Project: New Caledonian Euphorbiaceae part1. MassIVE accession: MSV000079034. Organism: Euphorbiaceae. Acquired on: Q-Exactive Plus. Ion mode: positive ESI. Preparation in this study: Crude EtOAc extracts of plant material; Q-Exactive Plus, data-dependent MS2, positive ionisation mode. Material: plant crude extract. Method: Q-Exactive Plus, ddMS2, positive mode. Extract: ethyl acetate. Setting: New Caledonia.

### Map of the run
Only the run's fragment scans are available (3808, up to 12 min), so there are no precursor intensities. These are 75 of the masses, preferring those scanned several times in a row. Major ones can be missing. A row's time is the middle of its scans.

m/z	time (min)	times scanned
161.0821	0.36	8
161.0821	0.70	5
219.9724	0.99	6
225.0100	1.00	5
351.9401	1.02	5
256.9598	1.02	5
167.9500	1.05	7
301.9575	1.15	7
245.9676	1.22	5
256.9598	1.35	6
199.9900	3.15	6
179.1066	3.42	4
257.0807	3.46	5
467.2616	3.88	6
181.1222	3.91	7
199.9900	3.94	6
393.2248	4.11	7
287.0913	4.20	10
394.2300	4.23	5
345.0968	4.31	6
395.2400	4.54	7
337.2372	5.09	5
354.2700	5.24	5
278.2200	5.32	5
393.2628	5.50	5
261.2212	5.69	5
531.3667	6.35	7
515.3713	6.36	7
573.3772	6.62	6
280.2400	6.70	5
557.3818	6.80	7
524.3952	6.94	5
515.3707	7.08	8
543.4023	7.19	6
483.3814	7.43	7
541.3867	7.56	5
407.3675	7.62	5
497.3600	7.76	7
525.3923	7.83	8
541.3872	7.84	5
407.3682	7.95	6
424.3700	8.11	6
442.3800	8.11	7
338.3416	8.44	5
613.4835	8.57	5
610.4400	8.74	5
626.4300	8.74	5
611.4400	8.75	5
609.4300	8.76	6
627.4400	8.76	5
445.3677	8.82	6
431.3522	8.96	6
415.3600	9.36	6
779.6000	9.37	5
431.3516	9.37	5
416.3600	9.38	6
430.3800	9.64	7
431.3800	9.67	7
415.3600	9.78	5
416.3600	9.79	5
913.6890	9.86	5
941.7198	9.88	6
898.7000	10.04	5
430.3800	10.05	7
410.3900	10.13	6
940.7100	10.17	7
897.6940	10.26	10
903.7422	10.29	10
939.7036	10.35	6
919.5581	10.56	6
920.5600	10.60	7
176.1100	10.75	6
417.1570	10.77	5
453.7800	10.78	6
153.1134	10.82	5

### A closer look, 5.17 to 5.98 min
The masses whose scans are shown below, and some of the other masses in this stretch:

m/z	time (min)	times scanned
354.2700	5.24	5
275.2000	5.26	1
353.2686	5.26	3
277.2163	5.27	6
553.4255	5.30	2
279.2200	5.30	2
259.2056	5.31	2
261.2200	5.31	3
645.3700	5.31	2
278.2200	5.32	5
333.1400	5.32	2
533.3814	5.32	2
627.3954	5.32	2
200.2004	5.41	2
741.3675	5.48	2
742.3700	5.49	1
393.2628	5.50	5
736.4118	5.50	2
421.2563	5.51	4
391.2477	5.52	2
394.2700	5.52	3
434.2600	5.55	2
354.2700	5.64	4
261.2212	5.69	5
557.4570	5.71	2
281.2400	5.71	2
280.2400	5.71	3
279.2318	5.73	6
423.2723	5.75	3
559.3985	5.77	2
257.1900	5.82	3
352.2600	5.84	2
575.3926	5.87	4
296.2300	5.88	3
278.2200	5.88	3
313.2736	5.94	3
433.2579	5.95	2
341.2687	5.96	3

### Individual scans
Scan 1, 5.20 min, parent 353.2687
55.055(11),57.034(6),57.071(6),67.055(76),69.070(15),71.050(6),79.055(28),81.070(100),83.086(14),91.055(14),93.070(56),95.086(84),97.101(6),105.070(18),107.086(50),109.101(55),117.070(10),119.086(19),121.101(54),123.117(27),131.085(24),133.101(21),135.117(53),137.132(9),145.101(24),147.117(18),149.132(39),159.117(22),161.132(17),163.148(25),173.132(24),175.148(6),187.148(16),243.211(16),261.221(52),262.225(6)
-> Lipid MG 18:3 (C21H36O4, [M+H]+), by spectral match.
Assigned peaks:
- 55.055 C4H7+
- 57.034 C3H5O+
- 57.071 C4H9+
- 67.055 C5H7+
- 69.070 C5H9+
- 71.050 C4H7O+
- 79.055 C6H7+
- 81.070 C6H9+
- 83.086 C6H11+
- 91.055 C7H7+
- 93.070 C7H9+
- 95.086 C7H11+
- 97.101 C7H13+
- 105.070 C8H9+
- 107.086 C8H11+
- 109.101 C8H13+
- 117.070 C9H9+
- 119.086 C9H11+
- 123.117 C9H15+
- 131.085 C10H11+
- 137.132 C10H17+
- 145.101 C11H13+
- 147.117 C11H15+
- 149.132 C11H17+
- 159.117 C12H15+
- 161.132 C12H17+
- 163.148 C12H19+
- 173.132 C13H17+
- 175.148 C13H19+
- 187.148 C14H19+
- 243.211 C18H27+
- 261.221 C18H29O+ (C3H8O3 lost)

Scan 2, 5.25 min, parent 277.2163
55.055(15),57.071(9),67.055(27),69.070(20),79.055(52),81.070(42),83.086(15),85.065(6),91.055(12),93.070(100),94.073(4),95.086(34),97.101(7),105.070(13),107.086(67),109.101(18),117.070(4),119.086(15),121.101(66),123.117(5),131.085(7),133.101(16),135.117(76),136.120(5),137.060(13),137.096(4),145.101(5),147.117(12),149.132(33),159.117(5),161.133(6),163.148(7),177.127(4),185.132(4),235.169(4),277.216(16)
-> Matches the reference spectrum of FA 18:3;O: C18H30O3, ion [M+H-H2O]+.
Assigned peaks:
- 55.055 C4H7+
- 57.071 C4H9+
- 67.055 C5H7+
- 69.070 C5H9+
- 79.055 C6H7+
- 81.070 C6H9+
- 83.086 C6H11+
- 85.065 C5H9O+
- 91.055 C7H7+
- 93.070 C7H9+
- 95.086 C7H11+
- 97.101 C7H13+
- 105.070 C8H9+
- 107.086 C8H11+
- 109.101 C8H13+
- 117.070 C9H9+
- 119.086 C9H11+
- 123.117 C9H15+
- 131.085 C10H11+
- 137.096 C9H13O+
- 145.101 C11H13+
- 147.117 C11H15+
- 149.132 C11H17+
- 159.117 C12H15+
- 161.133 C12H17+
- 163.148 C12H19+
- 177.127 C12H17O+
- 235.169 C15H23O2+ (C3H6 lost)
- 277.216 C18H29O2+ precursor

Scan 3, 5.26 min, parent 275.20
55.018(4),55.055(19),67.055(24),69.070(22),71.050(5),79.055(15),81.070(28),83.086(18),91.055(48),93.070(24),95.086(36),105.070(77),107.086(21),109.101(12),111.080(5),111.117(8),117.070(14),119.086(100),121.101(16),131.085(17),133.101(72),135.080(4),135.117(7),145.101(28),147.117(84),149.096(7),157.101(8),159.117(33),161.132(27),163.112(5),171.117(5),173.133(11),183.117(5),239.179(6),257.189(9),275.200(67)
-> [M+H-H2O]+ of FA 18:4;O, C18H28O3; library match, given at the level the spectrum supports.
Assigned peaks:
- 55.018 C3H3O+
- 55.055 C4H7+
- 67.055 C5H7+
- 69.070 C5H9+
- 79.055 C6H7+
- 81.070 C6H9+
- 83.086 C6H11+
- 91.055 C7H7+
- 93.070 C7H9+
- 95.086 C7H11+
- 105.070 C8H9+
- 107.086 C8H11+
- 109.101 C8H13+
- 117.070 C9H9+
- 119.086 C9H11+
- 131.085 C10H11+
- 135.080 C9H11O+
- 145.101 C11H13+
- 147.117 C11H15+
- 149.096 C10H13O+
- 157.101 C12H13+
- 159.117 C12H15+
- 161.132 C12H17+
- 163.112 C11H15O+
- 171.117 C13H15+
- 173.133 C13H17+
- 275.200 C18H27O2+ precursor

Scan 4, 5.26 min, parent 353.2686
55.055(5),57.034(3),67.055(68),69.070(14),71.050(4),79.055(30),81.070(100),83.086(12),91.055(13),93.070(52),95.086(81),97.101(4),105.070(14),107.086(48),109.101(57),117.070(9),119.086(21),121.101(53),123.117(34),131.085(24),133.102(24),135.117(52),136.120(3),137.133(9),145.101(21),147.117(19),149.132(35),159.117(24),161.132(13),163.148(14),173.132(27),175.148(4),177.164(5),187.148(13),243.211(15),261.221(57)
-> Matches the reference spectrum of MG 18:3: C21H36O4, ion [M+H]+. Double-bond position and branching are not determined.
Assigned peaks:
- 55.055 C4H7+
- 57.034 C3H5O+
- 67.055 C5H7+
- 69.070 C5H9+
- 71.050 C4H7O+
- 79.055 C6H7+
- 81.070 C6H9+
- 83.086 C6H11+
- 91.055 C7H7+
- 93.070 C7H9+
- 95.086 C7H11+
- 97.101 C7H13+
- 105.070 C8H9+
- 107.086 C8H11+
- 109.101 C8H13+
- 117.070 C9H9+
- 119.086 C9H11+
- 123.117 C9H15+
- 131.085 C10H11+
- 137.133 C10H17+
- 145.101 C11H13+
- 147.117 C11H15+
- 149.132 C11H17+
- 159.117 C12H15+
- 161.132 C12H17+
- 163.148 C12H19+
- 173.132 C13H17+
- 175.148 C13H19+
- 177.164 C13H21+
- 187.148 C14H19+
- 243.211 C18H27+
- 261.221 C18H29O+ (C3H8O3 lost)

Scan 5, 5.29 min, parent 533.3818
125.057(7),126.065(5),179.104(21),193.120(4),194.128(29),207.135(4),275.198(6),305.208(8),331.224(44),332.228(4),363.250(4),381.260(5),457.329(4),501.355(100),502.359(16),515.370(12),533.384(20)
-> Not annotated.

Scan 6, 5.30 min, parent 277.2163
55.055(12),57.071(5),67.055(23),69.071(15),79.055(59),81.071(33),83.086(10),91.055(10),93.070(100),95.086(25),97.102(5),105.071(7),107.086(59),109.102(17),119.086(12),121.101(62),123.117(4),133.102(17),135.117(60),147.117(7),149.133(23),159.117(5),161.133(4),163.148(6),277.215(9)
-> [M+H-H2O]+ of FA 18:3;O, C18H30O3; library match, given at the level the spectrum supports.
Assigned peaks:
- 55.055 C4H7+
- 57.071 C4H9+
- 67.055 C5H7+
- 69.071 C5H9+
- 79.055 C6H7+
- 81.071 C6H9+
- 83.086 C6H11+
- 91.055 C7H7+
- 93.070 C7H9+
- 95.086 C7H11+
- 97.102 C7H13+
- 105.071 C8H9+
- 107.086 C8H11+
- 109.102 C8H13+
- 119.086 C9H11+
- 123.117 C9H15+
- 147.117 C11H15+
- 149.133 C11H17+
- 159.117 C12H15+
- 161.133 C12H17+
- 163.148 C12H19+
- 277.215 C18H29O2+ precursor

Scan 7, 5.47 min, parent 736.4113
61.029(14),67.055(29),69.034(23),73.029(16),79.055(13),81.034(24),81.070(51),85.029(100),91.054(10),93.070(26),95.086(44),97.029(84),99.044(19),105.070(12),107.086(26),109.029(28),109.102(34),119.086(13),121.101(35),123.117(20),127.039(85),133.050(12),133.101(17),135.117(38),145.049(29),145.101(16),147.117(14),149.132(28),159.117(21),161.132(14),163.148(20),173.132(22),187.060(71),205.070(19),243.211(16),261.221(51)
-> By mass alone: 173.132 C13H17+, 163.148 C12H19+, 161.132 C12H17+, 159.117 C12H15+, 149.132 C11H17+, 147.117 C11H15+, 145.101 C11H13+, 127.039 C6H7O3+, 123.117 C9H15+, 119.086 C9H11+, 109.102 C8H13+, 109.029 C6H5O2+, 107.086 C8H11+, 105.070 C8H9+, 99.044 C5H7O2+, 97.029 C5H5O2+, 95.086 C7H11+, 93.070 C7H9+, 91.054 C7H7+, 85.029 C4H5O2+, 81.070 C6H9+, 81.034 C5H5O+, 79.055 C6H7+, 73.029 C3H5O2+, 69.034 C4H5O+, 67.055 C5H7+, 61.029 C2H5O2+.

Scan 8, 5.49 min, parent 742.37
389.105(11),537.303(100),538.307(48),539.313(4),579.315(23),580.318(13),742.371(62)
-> Ion C35H58NaO15+, likely [M+Na]+ of C35H58O15; structure open. The selected precursor is its M+1 isotope peak.

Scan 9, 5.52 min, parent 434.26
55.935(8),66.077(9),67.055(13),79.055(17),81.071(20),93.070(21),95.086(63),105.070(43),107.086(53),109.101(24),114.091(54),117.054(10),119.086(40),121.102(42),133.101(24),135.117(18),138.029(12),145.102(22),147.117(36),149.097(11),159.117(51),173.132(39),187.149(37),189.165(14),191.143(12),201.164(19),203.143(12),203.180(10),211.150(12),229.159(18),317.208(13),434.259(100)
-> Best ion formula, uncertain: C23H38NaO6+. The selected precursor is its M+1 isotope peak.

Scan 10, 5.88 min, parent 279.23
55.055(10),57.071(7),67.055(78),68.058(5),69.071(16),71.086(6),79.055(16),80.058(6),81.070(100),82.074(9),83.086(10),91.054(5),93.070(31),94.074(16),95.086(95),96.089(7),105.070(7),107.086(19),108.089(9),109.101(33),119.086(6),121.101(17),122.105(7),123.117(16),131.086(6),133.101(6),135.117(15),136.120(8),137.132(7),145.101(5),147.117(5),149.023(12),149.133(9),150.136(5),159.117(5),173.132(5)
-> By mass alone: 149.133 C11H17+, 137.132 C10H17+, 123.117 C9H15+, 119.086 C9H11+, 83.086 C6H11+, 79.055 C6H7+, 71.086 C5H11+, 69.071 C5H9+, 67.055 C5H7+, 57.071 C4H9+, 55.055 C4H7+.

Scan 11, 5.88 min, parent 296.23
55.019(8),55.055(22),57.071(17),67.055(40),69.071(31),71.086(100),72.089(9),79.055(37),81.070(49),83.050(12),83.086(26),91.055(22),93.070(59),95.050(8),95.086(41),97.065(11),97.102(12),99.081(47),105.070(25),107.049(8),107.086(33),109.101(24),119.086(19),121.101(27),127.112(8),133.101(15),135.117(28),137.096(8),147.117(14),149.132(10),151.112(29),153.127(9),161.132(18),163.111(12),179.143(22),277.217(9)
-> A weak lead: FA 18:3;O, C18H30O3, [M+H]+. The selected precursor is its M+1 isotope peak.

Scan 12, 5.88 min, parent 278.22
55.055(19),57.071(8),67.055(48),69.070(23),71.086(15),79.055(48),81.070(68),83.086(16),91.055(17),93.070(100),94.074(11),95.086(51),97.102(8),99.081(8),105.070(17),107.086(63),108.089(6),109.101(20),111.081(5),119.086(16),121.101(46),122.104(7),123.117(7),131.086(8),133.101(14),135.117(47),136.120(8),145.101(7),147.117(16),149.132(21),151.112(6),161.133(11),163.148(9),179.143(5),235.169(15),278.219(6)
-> Best ion formula, uncertain: C18H29O2+. The selected precursor is its M+1 isotope peak.

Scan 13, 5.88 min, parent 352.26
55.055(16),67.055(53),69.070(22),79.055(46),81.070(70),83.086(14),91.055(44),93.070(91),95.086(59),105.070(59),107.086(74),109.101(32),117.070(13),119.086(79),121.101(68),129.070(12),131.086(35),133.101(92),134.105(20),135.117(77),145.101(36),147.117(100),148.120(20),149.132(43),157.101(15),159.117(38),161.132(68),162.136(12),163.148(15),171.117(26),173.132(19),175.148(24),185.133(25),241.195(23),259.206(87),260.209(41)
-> By mass alone: 173.132 C13H17+, 171.117 C13H15+, 163.148 C12H19+, 161.132 C12H17+, 159.117 C12H15+, 157.101 C12H13+, 149.132 C11H17+, 147.117 C11H15+, 145.101 C11H13+, 131.086 C10H11+, 129.070 C10H9+, 119.086 C9H11+, 117.070 C9H9+, 109.101 C8H13+, 107.086 C8H11+, 105.070 C8H9+, 95.086 C7H11+, 93.070 C7H9+, 91.055 C7H7+, 83.086 C6H11+, 81.070 C6H9+, 79.055 C6H7+, 69.070 C5H9+, 67.055 C5H7+, 55.055 C4H7+.

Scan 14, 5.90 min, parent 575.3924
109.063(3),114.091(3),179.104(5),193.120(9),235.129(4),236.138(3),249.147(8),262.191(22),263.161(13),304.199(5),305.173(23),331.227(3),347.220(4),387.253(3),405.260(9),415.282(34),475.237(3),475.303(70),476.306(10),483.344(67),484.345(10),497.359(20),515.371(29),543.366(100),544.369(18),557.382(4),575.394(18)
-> Unknown.

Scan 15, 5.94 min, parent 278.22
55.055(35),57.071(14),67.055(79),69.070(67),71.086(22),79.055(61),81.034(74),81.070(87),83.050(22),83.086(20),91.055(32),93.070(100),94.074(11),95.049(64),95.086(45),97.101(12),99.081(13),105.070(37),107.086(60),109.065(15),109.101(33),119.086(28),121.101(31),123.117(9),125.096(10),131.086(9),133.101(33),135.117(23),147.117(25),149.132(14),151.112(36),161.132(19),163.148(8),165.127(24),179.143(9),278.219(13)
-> By mass alone: 125.096 C8H13O+, 123.117 C9H15+, 109.101 C8H13+, 99.081 C6H11O+, 97.101 C7H13+, 95.086 C7H11+, 83.086 C6H11+, 83.050 C5H7O+, 81.070 C6H9+, 71.086 C5H11+, 69.070 C5H9+, 67.055 C5H7+, 57.071 C4H9+, 55.055 C4H7+.

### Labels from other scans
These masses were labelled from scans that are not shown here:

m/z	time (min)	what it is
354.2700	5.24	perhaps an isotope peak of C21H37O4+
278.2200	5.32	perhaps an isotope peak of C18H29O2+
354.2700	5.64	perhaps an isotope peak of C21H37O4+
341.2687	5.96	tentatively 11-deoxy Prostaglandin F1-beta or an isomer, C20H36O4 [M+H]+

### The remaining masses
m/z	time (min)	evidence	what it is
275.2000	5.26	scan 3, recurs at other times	putatively FA 18:4;O, C18H28O3 [M+H-H2O]+ (perhaps background, or a peak's tail)
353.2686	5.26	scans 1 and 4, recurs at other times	putatively MG 18:3, C21H36O4 [M+H]+ (perhaps background, or a peak's tail)
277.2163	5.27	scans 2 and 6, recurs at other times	putatively FA 18:3;O, C18H30O3 [M+H-H2O]+ (perhaps background, or a peak's tail)
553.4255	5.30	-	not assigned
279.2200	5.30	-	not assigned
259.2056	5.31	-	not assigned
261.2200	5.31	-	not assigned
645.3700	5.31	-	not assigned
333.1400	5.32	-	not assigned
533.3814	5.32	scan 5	not assigned
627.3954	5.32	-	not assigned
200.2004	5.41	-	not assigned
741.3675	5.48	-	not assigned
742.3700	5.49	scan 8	perhaps an isotope peak of C35H58NaO15+
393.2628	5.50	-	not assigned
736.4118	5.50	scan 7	not assigned
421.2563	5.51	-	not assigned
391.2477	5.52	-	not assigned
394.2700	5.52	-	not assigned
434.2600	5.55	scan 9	perhaps an isotope peak of C23H38NaO6+
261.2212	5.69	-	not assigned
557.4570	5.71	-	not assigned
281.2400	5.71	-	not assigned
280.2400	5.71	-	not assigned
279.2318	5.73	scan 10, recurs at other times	not assigned (perhaps background, or a peak's tail)
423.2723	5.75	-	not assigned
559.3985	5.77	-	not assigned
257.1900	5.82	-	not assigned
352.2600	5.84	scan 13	not assigned
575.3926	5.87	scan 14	not assigned
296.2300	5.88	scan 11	perhaps an isotope peak of C18H31O3+
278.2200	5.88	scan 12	perhaps an isotope peak of C18H29O2+
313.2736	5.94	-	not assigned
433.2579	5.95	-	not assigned